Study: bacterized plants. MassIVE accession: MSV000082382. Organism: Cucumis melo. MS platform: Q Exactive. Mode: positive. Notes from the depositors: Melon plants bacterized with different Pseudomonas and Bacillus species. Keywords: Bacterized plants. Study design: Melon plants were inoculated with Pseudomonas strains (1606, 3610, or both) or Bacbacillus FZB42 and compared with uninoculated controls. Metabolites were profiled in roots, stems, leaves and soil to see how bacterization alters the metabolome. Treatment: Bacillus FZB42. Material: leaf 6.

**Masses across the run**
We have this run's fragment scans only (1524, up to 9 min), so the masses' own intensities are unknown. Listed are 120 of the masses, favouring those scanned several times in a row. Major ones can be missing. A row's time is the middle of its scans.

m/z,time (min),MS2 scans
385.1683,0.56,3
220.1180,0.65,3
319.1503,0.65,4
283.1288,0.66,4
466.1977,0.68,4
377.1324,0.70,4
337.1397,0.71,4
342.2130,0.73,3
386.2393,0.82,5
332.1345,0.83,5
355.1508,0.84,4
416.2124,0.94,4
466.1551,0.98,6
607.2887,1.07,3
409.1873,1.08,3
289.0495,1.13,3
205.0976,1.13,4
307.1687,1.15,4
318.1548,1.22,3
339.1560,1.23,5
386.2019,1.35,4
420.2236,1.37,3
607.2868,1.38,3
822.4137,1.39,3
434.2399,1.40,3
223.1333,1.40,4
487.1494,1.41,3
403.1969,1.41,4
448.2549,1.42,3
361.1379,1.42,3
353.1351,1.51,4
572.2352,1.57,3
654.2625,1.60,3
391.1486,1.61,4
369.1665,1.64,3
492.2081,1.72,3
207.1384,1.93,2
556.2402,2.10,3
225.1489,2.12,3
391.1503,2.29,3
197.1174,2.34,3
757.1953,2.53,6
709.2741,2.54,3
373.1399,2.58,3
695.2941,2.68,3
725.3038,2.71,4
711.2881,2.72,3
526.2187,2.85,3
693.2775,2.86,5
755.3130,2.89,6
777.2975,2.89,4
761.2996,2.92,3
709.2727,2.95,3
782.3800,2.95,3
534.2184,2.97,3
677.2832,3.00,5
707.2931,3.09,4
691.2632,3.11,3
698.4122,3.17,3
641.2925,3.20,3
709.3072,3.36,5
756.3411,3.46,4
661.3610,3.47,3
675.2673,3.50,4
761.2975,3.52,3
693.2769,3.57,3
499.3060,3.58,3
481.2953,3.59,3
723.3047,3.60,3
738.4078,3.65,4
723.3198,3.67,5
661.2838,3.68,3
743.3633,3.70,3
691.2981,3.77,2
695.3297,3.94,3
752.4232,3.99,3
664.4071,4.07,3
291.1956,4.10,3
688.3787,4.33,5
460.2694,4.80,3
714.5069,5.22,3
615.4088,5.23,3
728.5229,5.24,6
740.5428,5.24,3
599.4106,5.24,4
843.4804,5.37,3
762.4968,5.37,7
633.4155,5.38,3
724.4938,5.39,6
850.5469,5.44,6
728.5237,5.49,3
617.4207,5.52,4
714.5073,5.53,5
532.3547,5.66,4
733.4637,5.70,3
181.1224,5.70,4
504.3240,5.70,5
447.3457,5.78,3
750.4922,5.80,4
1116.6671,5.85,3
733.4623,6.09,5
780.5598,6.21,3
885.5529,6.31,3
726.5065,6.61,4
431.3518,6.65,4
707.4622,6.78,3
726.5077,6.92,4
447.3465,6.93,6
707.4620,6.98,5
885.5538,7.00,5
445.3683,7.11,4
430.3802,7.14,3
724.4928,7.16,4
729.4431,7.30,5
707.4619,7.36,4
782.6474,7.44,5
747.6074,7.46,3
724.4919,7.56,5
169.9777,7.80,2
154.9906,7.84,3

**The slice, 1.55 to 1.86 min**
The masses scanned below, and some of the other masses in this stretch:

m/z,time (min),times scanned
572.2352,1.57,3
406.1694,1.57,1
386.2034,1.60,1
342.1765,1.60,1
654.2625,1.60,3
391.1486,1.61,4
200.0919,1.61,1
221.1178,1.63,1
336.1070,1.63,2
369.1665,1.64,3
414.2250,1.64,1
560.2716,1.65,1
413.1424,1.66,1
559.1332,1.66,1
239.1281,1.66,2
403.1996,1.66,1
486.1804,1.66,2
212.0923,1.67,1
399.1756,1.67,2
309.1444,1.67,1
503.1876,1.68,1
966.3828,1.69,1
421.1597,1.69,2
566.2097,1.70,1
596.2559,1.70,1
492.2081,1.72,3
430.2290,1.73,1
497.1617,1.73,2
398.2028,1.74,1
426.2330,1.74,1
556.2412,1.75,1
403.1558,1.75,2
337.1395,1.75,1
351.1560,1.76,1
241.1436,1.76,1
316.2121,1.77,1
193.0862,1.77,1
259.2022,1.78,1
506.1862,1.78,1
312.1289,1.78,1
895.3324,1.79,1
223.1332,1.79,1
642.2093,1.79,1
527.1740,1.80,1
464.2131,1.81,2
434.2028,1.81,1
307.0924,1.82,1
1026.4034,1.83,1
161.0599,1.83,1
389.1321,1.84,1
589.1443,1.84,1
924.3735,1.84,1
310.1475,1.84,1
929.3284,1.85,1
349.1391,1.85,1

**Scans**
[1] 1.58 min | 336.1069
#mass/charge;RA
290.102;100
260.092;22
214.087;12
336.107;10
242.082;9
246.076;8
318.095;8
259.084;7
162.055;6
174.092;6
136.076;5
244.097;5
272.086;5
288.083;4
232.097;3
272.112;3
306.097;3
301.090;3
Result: C16H18NO7+; most likely C16H17NO7 as [M+H]+. No structure assigned.
Fragment ions:
- 336.107 = C16H18NO7+ precursor
- 290.102 = C15H16NO5+ (loss of CH2O2)
- 260.092 = C14H14NO4+ (loss of C2H4O3)
- 246.076 = C13H12NO4+ (loss of C3H6O3)
- 244.097 = C14H14NO3+ (loss of C2H4O4)
- 242.082 = C14H12NO3+ (loss of C2H6O4)
- 214.087 = C13H12NO2+
- 174.092 = C11H12NO+
- 162.055 = C9H8NO2+
- 136.076 = C8H10NO+
Chance of each structure for C16H17NO7 [M+H]+:
- 0.13 Salfredin A7, CC(C(=O)O)C1Cc2c(cc3c(c2O)CN(C(C)C(=O)O)C3=O)O1
- 0.03 CCN1C(=O)c2c(cc3c(c2O)OCO3)C2=CC(O)C(O)C(O)C21
- 0.84 other

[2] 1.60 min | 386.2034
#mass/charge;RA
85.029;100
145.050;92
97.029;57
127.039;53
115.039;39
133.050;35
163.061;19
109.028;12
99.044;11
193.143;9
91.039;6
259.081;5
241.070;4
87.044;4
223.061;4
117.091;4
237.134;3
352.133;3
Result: C15H32NO10+; most likely C15H28O10 as [M+NH4]+. No structure assigned.
Fragment ions:
- 193.143 = C9H21O4+
- 163.061 = C6H11O5+
- 145.050 = C6H9O4+
- 133.050 = C5H9O4+
- 127.039 = C6H7O3+
- 115.039 = C5H7O3+
- 109.028 = C6H5O2+
- 99.044 = C5H7O2+
- 97.029 = C5H5O2+
- 91.039 = C3H7O3+
- 85.029 = C4H5O2+
Chance of each structure for C15H28O10 [M+NH4]+:
- 0.07 CCCCOC1OC(COC2OCC(O)C(O)C2O)C(O)C(O)C1O (in silico)
- 0.05 CCC(C)OC1OC(COC2OCC(O)C(O)C2O)C(O)C(O)C1O (in silico)
- 0.04 CC(C)COC1OC(COC2OCC(O)C(O)C2O)C(O)C(O)C1O (in silico)
- 0.84 other

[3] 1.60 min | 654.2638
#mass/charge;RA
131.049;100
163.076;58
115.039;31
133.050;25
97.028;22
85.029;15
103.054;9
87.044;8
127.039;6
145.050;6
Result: C27H44NO17+; most likely C27H40O17 as [M+NH4]+. No structure assigned. Likely class: Fatty Acyls.
Fragment ions:
- 163.076 = C10H11O2+
- 145.050 = C6H9O4+
- 133.050 = C5H9O4+
- 131.049 = C9H7O+
- 127.039 = C6H7O3+
- 115.039 = C5H7O3+
- 103.054 = C8H7+
- 97.028 = C5H5O2+
- 87.044 = C4H7O2+
- 85.029 = C4H5O2+
Chance of each structure for C27H40O17 [M+NH4]+:
- 0.05 COc1cc(C=CCOC2OC(COC3OCC(O)(CO)C3O)C(O)C(O)C2O)ccc1OC1OC(CO)C(O)C(O)C1O (in silico)
- 0.04 COc1cc(C=CCOC2OC(CO)C(O)C(O)C2O)ccc1OC1OC(CO)C(O)C(OC2OCC(O)(CO)C2O)C1O (in silico)
- 0.03 COc1cc(C=CCOC2OC(CO)C(O)C(O)C2O)ccc1OC1OC(COC2OCC(O)(CO)C2O)C(O)C(O)C1O (in silico)
- 0.03 COc1cc(C=CCOC2OC(CO)C(O)C(O)C2O)ccc1OC1OC(CO)C(O)C(O)C1OC1OCC(O)(CO)C1O (in silico)
- 0.85 other

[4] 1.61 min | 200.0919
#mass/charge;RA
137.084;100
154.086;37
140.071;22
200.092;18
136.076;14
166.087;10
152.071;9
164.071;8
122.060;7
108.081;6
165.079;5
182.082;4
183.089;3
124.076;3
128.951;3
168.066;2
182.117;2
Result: C9H14NO4+; most likely C9H13NO4 as [M+H]+. No structure assigned. Likely class: Pyridines and derivatives.
Fragment ions:
- 200.092 = C9H14NO4+ precursor
- 164.071 = C9H10NO2+ (loss of 2 H2O)
- 154.086 = C8H12NO2+ (loss of CH2O2)
- 152.071 = C8H10NO2+ (loss of CH4O2)
- 140.071 = C7H10NO2+ (loss of C2H4O2)
- 137.084 = C8H11NO+•
- 136.076 = C8H10NO+ (loss of CH2O2 + H2O)
- 122.060 = C7H8NO+ (loss of C2H6O3)
- 108.081 = C7H10N+ (loss of C2H4O4)
Chance of each structure for C9H13NO4 [M+H]+:
- 0.15 COc1c(CO)c(CO)c[n+]([O-])c1C (in silico)
- 0.85 other

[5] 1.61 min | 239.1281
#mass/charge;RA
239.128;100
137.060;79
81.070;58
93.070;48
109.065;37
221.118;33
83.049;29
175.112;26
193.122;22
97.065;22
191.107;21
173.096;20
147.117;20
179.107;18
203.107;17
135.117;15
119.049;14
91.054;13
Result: The ion is C13H19O4+.
Fragment ions:
- 239.128 = C13H19O4+ precursor
- 221.118 = C13H17O3+ (loss of H2O)
- 203.107 = C13H15O2+ (loss of 2 H2O)
- 193.122 = C12H17O2+ (loss of CH2O2)
- 191.107 = C12H15O2+ (loss of CH4O2)
- 179.107 = C11H15O2+ (loss of C2H4O2)
- 175.112 = C12H15O+ (loss of CH2O2 + H2O)
- 173.096 = C12H13O+
- 147.117 = C11H15+ (loss of C2H4O4)
- 137.060 = C8H9O2+
- 135.117 = C10H15+
- 119.049 = C8H7O+
- 109.065 = C7H9O+
- 97.065 = C6H9O+
- 93.070 = C7H9+
- 91.054 = C7H7+
- 83.049 = C5H7O+
- 81.070 = C6H9+

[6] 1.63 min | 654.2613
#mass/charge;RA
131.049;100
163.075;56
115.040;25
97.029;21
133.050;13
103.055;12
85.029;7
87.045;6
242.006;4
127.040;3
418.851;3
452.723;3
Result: The ion is C27H44NO17+.
Fragment ions:
- 163.075 = C10H11O2+
- 133.050 = C5H9O4+
- 131.049 = C9H7O+
- 115.040 = C5H7O3+
- 103.055 = C8H7+
- 97.029 = C5H5O2+
- 87.045 = C4H7O2+
- 85.029 = C4H5O2+

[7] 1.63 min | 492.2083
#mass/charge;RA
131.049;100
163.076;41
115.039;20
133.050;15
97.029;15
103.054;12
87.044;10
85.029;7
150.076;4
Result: C21H34NO12+; most likely C21H30O12 as [M+NH4]+. No structure assigned.
Fragment ions:
- 163.076 = C10H11O2+
- 150.076 = C5H12NO4+
- 133.050 = C5H9O4+
- 131.049 = C9H7O+
- 115.039 = C5H7O3+
- 103.054 = C8H7+
- 97.029 = C5H5O2+
- 87.044 = C4H7O2+
- 85.029 = C4H5O2+
Chance of each structure for C21H30O12 [M+NH4]+:
- 0.06 COc1cc(C=CCO)ccc1OC1OC(CO)C(O)C(OC2OCC(O)(CO)C2O)C1O
- 0.04 COc1cc(C=CCOC2OC(COC3OCC(O)(CO)C3O)C(O)C(O)C2O)ccc1O
- 0.04 COc1cc(C=CCO)ccc1OC1OC(COC2OCC(O)(CO)C2O)C(O)C(O)C1O
- 0.86 other

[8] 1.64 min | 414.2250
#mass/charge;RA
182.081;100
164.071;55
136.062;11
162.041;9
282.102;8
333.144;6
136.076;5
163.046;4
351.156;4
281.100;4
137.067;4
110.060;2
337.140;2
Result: Small ions: 162.041 C6H4N5O+, 136.062 C5H6N5+. No formula scored well. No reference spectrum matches.

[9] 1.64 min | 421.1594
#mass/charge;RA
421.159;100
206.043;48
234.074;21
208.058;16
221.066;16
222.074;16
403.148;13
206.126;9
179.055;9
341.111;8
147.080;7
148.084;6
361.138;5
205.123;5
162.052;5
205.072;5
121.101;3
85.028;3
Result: Elutes with scan 4, and the two masses fit one molecule, C9H13NO4, as [M+H]+ there and [2M+Na]+ here. The ion is then C18H26N2NaO8+.
Fragment ions:
- 421.159 = C18H26N2NaO8+ precursor
- 403.148 = C18H24N2NaO7+ (loss of H2O)
- 361.138 = C16H22N2NaO6+ (loss of C2H4O2)
- 234.074 = C10H13NNaO4+
- 222.074 = C9H13NNaO4+
- 221.066 = C8H13O7+
- 208.058 = C8H11NNaO4+
- 206.043 = C8H9NNaO4+
- 205.123 = C13H17O2+
- 205.072 = C8H13O6+
- 179.055 = C6H11O6+
- 162.052 = C7H9NNaO2+
- 147.080 = C10H11O+
- 121.101 = C9H13+
- 85.028 = C4H5O2+

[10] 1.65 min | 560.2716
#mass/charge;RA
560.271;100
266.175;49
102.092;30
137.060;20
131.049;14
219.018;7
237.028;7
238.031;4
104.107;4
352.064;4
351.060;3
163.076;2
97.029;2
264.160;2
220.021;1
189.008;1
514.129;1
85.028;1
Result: Tentative composition C26H42NO12+.
Fragment ions:
- 560.271 = C26H42NO12+ precursor
- 266.175 = C15H24NO3+
- 137.060 = C8H9O2+
- 131.049 = C9H7O+
- 104.107 = C5H14NO+
- 102.092 = C5H12NO+

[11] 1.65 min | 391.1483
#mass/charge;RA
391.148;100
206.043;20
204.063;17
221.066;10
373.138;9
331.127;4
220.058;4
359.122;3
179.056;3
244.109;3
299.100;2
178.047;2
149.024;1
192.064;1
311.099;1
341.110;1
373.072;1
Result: Precursor loses H2O to 373.138, CH4O to 359.122, C2H4O2 to 331.127. No formula scored well. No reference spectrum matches.

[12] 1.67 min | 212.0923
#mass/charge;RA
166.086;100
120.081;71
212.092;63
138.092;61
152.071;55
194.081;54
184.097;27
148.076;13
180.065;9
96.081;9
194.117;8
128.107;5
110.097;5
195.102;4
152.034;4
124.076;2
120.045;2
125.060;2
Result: The ion is C10H14NO4+.
Fragment ions:
- 212.092 = C10H14NO4+ precursor
- 194.081 = C10H12NO3+ (loss of H2O)
- 184.097 = C9H14NO3+ (loss of CO)
- 180.065 = C9H10NO3+ (loss of CH4O)
- 166.086 = C9H12NO2+ (loss of CH2O2)
- 152.071 = C8H10NO2+ (loss of C2H4O2)
- 148.076 = C9H10NO+ (loss of CH2O2 + H2O)
- 138.092 = C8H12NO+ (loss of C2H2O3)
- 128.107 = C7H14NO+ (loss of C3O3)
- 120.081 = C8H10N+ (loss of C2H4O4)
- 110.097 = C7H12N+
- 96.081 = C6H10N+

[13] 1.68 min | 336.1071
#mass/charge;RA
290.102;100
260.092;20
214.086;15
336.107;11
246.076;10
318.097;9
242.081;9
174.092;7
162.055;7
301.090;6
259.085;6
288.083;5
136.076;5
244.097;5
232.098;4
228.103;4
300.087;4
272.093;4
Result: Tentative composition C16H18NO7+.
Fragment ions:
- 336.107 = C16H18NO7+ precursor
- 318.097 = C16H16NO6+ (loss of H2O)
- 290.102 = C15H16NO5+ (loss of CH2O2)
- 260.092 = C14H14NO4+ (loss of C2H4O3)
- 246.076 = C13H12NO4+ (loss of C3H6O3)
- 244.097 = C14H14NO3+ (loss of C2H4O4)
- 242.081 = C14H12NO3+ (loss of C2H6O4)
- 214.086 = C13H12NO2+
- 174.092 = C11H12NO+
- 162.055 = C9H8NO2+
- 136.076 = C8H10NO+

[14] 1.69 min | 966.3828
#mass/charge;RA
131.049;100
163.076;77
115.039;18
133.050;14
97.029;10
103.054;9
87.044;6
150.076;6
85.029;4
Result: Comes out with scan 7, and together they fit one molecule, C21H30O12, as [M+NH4]+ there and [2M+NH4]+ here. That would make the ion C42H64NO24+.
Fragment ions:
- 163.076 = C10H11O2+
- 150.076 = C5H12NO4+
- 133.050 = C5H9O4+
- 131.049 = C9H7O+
- 115.039 = C5H7O3+
- 103.054 = C8H7+
- 97.029 = C5H5O2+
- 87.044 = C4H7O2+

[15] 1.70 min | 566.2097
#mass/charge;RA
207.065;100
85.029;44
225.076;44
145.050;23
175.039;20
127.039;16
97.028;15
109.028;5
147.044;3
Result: C23H36NO15+; most likely C23H32O15 as [M+NH4]+. No structure assigned. Likely class: Organooxygen compounds.
Fragment ions:
- 225.076 = C11H13O5+
- 207.065 = C11H11O4+
- 175.039 = C10H7O3+
- 145.050 = C6H9O4+
- 127.039 = C6H7O3+
- 109.028 = C6H5O2+
- 97.028 = C5H5O2+
- 85.029 = C4H5O2+
Chance of each structure for C23H32O15 [M+NH4]+:
- 0.15 COc1cc(C=CC(=O)O)cc(OC)c1OC1OC(COC2OC(CO)C(O)C(O)C2O)C(O)C(O)C1O (in silico)
- 0.03 COc1cc(C=CC(=O)O)cc(OC)c1OC1OC(CO)C(O)C(O)C1OC1OC(CO)C(O)C(O)C1O (in silico)
- 0.82 other

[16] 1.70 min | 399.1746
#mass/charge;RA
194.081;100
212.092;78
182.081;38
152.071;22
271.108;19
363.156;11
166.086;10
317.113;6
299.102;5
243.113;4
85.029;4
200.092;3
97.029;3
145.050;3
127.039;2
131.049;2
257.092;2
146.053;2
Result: Tentative composition C18H27N2O8+.
Fragment ions:
- 363.156 = C18H23N2O6+ (loss of 2 H2O)
- 317.113 = C16H17N2O5+
- 299.102 = C16H15N2O4+
- 271.108 = C15H15N2O3+
- 212.092 = C10H14NO4+
- 194.081 = C10H12NO3+
- 182.081 = C9H12NO3+
- 166.086 = C9H12NO2+
- 152.071 = C8H10NO2+
- 85.029 = C4H5O2+

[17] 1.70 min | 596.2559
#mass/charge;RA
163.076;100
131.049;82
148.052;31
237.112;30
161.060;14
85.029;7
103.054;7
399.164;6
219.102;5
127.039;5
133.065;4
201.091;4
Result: C25H42NO15+; most likely C25H38O15 as [M+NH4]+. No structure assigned.
Fragment ions:
- 399.164 = C19H27O9+
- 237.112 = C13H17O4+
- 219.102 = C13H15O3+
- 163.076 = C10H11O2+
- 161.060 = C10H9O2+
- 148.052 = C9H8O2+•
- 133.065 = C9H9O+
- 131.049 = C9H7O+
- 127.039 = C6H7O3+
- 103.054 = C8H7+
- 85.029 = C4H5O2+

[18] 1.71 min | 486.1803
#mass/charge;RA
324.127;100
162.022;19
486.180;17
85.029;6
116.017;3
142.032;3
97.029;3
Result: Precursor loses C6H10O5 to 324.127. Tentative formulas, best first: C22H32NO9S+ 0.71. Assuming C22H32NO9S+: assigned ions: 324.127 C16H22NO4S+, 162.022 C5H8NO3S+, 85.029 C4H5O2+. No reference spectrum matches.

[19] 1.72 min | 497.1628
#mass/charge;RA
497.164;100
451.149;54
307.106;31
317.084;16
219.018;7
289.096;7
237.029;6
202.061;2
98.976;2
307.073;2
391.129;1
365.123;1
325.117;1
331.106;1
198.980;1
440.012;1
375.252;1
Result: Comes out with scan 7, and the two masses fit one molecule, C21H30O12, as [M+NH4]+ there and [M+Na]+ here. The ion is then C21H30NaO12+.

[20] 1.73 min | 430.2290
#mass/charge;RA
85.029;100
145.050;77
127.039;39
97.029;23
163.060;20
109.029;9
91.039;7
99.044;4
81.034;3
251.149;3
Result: C17H36NO11+; most likely C17H32O11 as [M+NH4]+. No structure assigned. Likely class: Fatty Acyls.
Fragment ions:
- 163.060 = C6H11O5+
- 145.050 = C6H9O4+
- 127.039 = C6H7O3+
- 109.029 = C6H5O2+
- 99.044 = C5H7O2+
- 97.029 = C5H5O2+
- 91.039 = C3H7O3+
- 85.029 = C4H5O2+
Chance of each structure for C17H32O11 [M+NH4]+:
- 0.07 CCCCCOC1OC(CO)C(OC2OC(CO)C(O)C(O)C2O)C(O)C1O
- 0.04 CCCC(C)OC1OC(COC2OC(CO)C(O)C(O)C2O)C(O)C(O)C1O
- 0.03 Isopentyl gentiobioside, CC(C)CCOC1OC(COC2OC(CO)C(O)C(O)C2O)C(O)C(O)C1O
- 0.86 other

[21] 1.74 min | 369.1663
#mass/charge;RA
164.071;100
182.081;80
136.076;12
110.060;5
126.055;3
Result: The ion is C17H25N2O7+. This ion alone may not settle the call.
Fragment ions:
- 182.081 = C9H12NO3+
- 164.071 = C9H10NO2+
- 136.076 = C8H10NO+
- 110.060 = C6H8NO+

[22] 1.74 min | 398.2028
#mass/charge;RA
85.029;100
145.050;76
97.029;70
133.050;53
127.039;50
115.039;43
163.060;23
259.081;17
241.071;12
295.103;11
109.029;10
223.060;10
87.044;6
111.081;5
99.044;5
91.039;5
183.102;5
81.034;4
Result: [M+NH4]+ of C16H28O10; a weak lead is C=C(C)CCOC1OC(COC2OCC(O)C(O)C2O)C(O)C(O)C1O or something close to it.
Fragment ions:
- 295.103 = C11H19O9+
- 183.102 = C10H15O3+
- 163.060 = C6H11O5+
- 145.050 = C6H9O4+
- 133.050 = C5H9O4+
- 127.039 = C6H7O3+
- 115.039 = C5H7O3+
- 111.081 = C7H11O+
- 109.029 = C6H5O2+
- 99.044 = C5H7O2+
- 97.029 = C5H5O2+
- 91.039 = C3H7O3+
- 87.044 = C4H7O2+
- 85.029 = C4H5O2+
- 81.034 = C5H5O+
Chance of each structure for C16H28O10 [M+NH4]+:
- 0.08 C=C(C)CCOC1OC(COC2OCC(O)C(O)C2O)C(O)C(O)C1O
- 0.05 C=C(C)CCOC1OC(COC2OC(CO)C(O)C2O)C(O)C(O)C1O
- 0.05 CCC=CCOC1OC(COC2OCC(O)C(O)C2O)C(O)C(O)C1O
- 0.82 other

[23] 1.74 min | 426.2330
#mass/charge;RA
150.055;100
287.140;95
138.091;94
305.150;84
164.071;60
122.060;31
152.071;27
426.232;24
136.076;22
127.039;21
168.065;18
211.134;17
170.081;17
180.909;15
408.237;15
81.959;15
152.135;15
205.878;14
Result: Small ions: 152.071 C8H10NO2+, 138.091 C8H12NO+, 136.076 C8H10NO+, 122.060 C7H8NO+. No formula scored well. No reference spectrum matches.

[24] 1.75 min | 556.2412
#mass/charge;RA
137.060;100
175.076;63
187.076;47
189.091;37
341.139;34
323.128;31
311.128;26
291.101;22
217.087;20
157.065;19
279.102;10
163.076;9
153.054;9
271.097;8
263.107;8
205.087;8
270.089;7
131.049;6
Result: [M+NH4]+ of C26H34O12; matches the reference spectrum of COc1cc(C(O)C2COC(c3ccc(OC4OC(CO)C(O)C(O)C4O)c(OC)c3)C2CO)ccc1O. Stereochemistry is not determined.
Fragment ions:
- 291.101 = C19H15O3+
- 279.102 = C18H15O3+
- 271.097 = C16H15O4+
- 217.087 = C13H13O3+
- 205.087 = C12H13O3+
- 189.091 = C12H13O2+
- 187.076 = C12H11O2+
- 175.076 = C11H11O2+
- 163.076 = C10H11O2+
- 157.065 = C11H9O+
- 153.054 = C8H9O3+
- 137.060 = C8H9O2+

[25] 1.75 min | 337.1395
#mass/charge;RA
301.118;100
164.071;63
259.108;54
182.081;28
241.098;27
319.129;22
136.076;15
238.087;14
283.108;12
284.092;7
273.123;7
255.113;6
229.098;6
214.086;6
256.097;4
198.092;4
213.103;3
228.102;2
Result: C16H21N2O6+; most likely C16H20N2O6 as [M+H]+. No structure assigned.
Fragment ions:
- 319.129 = C16H19N2O5+ (loss of H2O)
- 301.118 = C16H17N2O4+ (loss of 2 H2O)
- 284.092 = C16H14NO4+ (loss of 2 H2O + NH3)
- 283.108 = C16H15N2O3+ (loss of 3 H2O)
- 273.123 = C15H17N2O3+ (loss of CH2O2 + H2O)
- 259.108 = C14H15N2O3+ (loss of C2H6O3)
- 255.113 = C15H15N2O2+
- 241.098 = C14H13N2O2+
- 238.087 = C15H12NO2+
- 229.098 = C13H13N2O2+
- 214.086 = C13H12NO2+
- 182.081 = C9H12NO3+
- 164.071 = C9H10NO2+
- 136.076 = C8H10NO+

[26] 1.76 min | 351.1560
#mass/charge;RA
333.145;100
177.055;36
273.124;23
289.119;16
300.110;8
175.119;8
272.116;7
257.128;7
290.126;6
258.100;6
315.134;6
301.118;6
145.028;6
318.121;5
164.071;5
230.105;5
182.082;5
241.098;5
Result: C17H23N2O6+; most likely C17H22N2O6 as [M+H]+. No structure assigned.
Fragment ions:
- 333.145 = C17H21N2O5+ (loss of H2O)
- 315.134 = C17H19N2O4+ (loss of 2 H2O)
- 301.118 = C16H17N2O4+
- 289.119 = C15H17N2O4+ (loss of C2H6O2)
- 273.124 = C15H17N2O3+ (loss of C2H6O3)
- 257.128 = C15H17N2O2+ (loss of C2H6O4)
- 241.098 = C14H13N2O2+
- 182.082 = C9H12NO3+
- 177.055 = C10H9O3+
- 164.071 = C9H10NO2+
- 145.028 = C9H5O2+

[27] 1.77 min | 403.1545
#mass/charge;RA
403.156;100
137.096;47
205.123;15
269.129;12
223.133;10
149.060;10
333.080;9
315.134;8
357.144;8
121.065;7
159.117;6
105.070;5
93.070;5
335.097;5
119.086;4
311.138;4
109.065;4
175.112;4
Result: Small ions: 159.117 C12H15+, 137.096 C9H13O+, 121.065 C8H9O+, 119.086 C9H11+, 105.070 C8H9+, 93.070 C7H9+. No formula scored well. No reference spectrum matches.

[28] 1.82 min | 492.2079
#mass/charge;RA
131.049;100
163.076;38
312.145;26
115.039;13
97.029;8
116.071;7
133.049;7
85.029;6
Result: The ion is C21H34NO12+.
Fragment ions:
- 312.145 = C15H22NO6+
- 163.076 = C10H11O2+
- 133.049 = C5H9O4+
- 131.049 = C9H7O+
- 115.039 = C5H7O3+
- 97.029 = C5H5O2+
- 85.029 = C4H5O2+

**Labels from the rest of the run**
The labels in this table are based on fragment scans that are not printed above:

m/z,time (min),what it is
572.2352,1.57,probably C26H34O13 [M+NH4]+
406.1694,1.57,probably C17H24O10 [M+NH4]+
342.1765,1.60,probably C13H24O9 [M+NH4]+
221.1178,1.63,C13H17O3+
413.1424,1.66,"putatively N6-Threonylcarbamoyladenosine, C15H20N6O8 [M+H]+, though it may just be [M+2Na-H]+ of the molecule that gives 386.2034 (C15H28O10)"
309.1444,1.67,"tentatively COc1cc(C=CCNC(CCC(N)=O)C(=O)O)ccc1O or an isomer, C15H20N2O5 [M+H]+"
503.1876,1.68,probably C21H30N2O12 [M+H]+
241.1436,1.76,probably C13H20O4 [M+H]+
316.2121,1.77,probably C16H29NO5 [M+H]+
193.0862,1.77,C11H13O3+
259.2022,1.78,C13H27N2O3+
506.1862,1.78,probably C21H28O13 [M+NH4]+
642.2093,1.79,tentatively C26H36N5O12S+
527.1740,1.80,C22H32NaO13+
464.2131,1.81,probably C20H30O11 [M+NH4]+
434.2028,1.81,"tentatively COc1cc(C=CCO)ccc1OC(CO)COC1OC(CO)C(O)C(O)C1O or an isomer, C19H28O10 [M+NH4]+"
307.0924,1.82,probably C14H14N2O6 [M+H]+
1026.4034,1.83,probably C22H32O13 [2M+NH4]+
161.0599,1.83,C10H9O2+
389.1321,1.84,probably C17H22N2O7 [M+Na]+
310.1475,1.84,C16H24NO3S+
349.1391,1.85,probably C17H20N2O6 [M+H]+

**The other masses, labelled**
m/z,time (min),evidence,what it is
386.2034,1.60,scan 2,probably C15H28O10 [M+NH4]+
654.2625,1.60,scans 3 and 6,probably C27H40O17 [M+NH4]+
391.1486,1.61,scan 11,unassigned
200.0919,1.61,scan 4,probably C9H13NO4 [M+H]+
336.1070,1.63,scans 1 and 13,probably C16H17NO7 [M+H]+
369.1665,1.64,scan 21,probably C17H25N2O7+
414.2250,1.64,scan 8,unassigned
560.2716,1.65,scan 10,tentatively C26H42NO12+
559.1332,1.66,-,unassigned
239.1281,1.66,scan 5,C13H19O4+
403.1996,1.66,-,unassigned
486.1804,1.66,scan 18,unassigned
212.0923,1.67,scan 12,C10H14NO4+
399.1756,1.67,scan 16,tentatively C18H27N2O8+
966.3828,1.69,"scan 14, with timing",probably [2M+NH4]+ of the molecule that gives 492.2081 (C21H30O12)
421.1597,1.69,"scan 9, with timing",probably [2M+Na]+ of the molecule that gives 200.0919 (C9H13NO4)
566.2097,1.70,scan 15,probably C23H32O15 [M+NH4]+
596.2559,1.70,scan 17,probably C25H38O15 [M+NH4]+
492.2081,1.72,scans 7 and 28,probably C21H30O12 [M+NH4]+
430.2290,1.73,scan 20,probably C17H32O11 [M+NH4]+
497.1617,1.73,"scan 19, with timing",probably [M+Na]+ of the molecule that gives 492.2081 (C21H30O12)
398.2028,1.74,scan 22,"tentatively C=C(C)CCOC1OC(COC2OCC(O)C(O)C2O)C(O)C(O)C1O or an isomer, C16H28O10 [M+NH4]+"
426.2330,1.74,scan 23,unassigned
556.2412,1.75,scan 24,"putatively COc1cc(C(O)C2COC(c3ccc(OC4OC(CO)C(O)C(O)C4O)c(OC)c3)C2CO)ccc1O or an isomer, C26H34O12 [M+NH4]+"
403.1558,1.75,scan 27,unassigned
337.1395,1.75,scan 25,probably C16H20N2O6 [M+H]+
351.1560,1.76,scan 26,probably C17H22N2O6 [M+H]+
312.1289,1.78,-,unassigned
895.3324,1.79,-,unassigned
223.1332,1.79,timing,probably [M+H-H2O]+ of the molecule that gives 241.1436 (C13H20O4)
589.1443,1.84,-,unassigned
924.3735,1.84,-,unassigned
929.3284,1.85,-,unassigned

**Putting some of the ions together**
- At 1.61 min, 2 masses probably come from one molecule, C9H13NO4: 200.0919 [M+H]+ and 421.1597 [2M+Na]+.
- At 1.72 min, 3 masses probably come from one molecule, C21H30O12: 492.2081 [M+NH4]+, 497.1617 [M+Na]+ and 966.3828 [2M+NH4]+.
- At 1.76 min, 2 masses probably come from one molecule, C13H20O4: 241.1436 [M+H]+ and 223.1332 [M+H-H2O]+.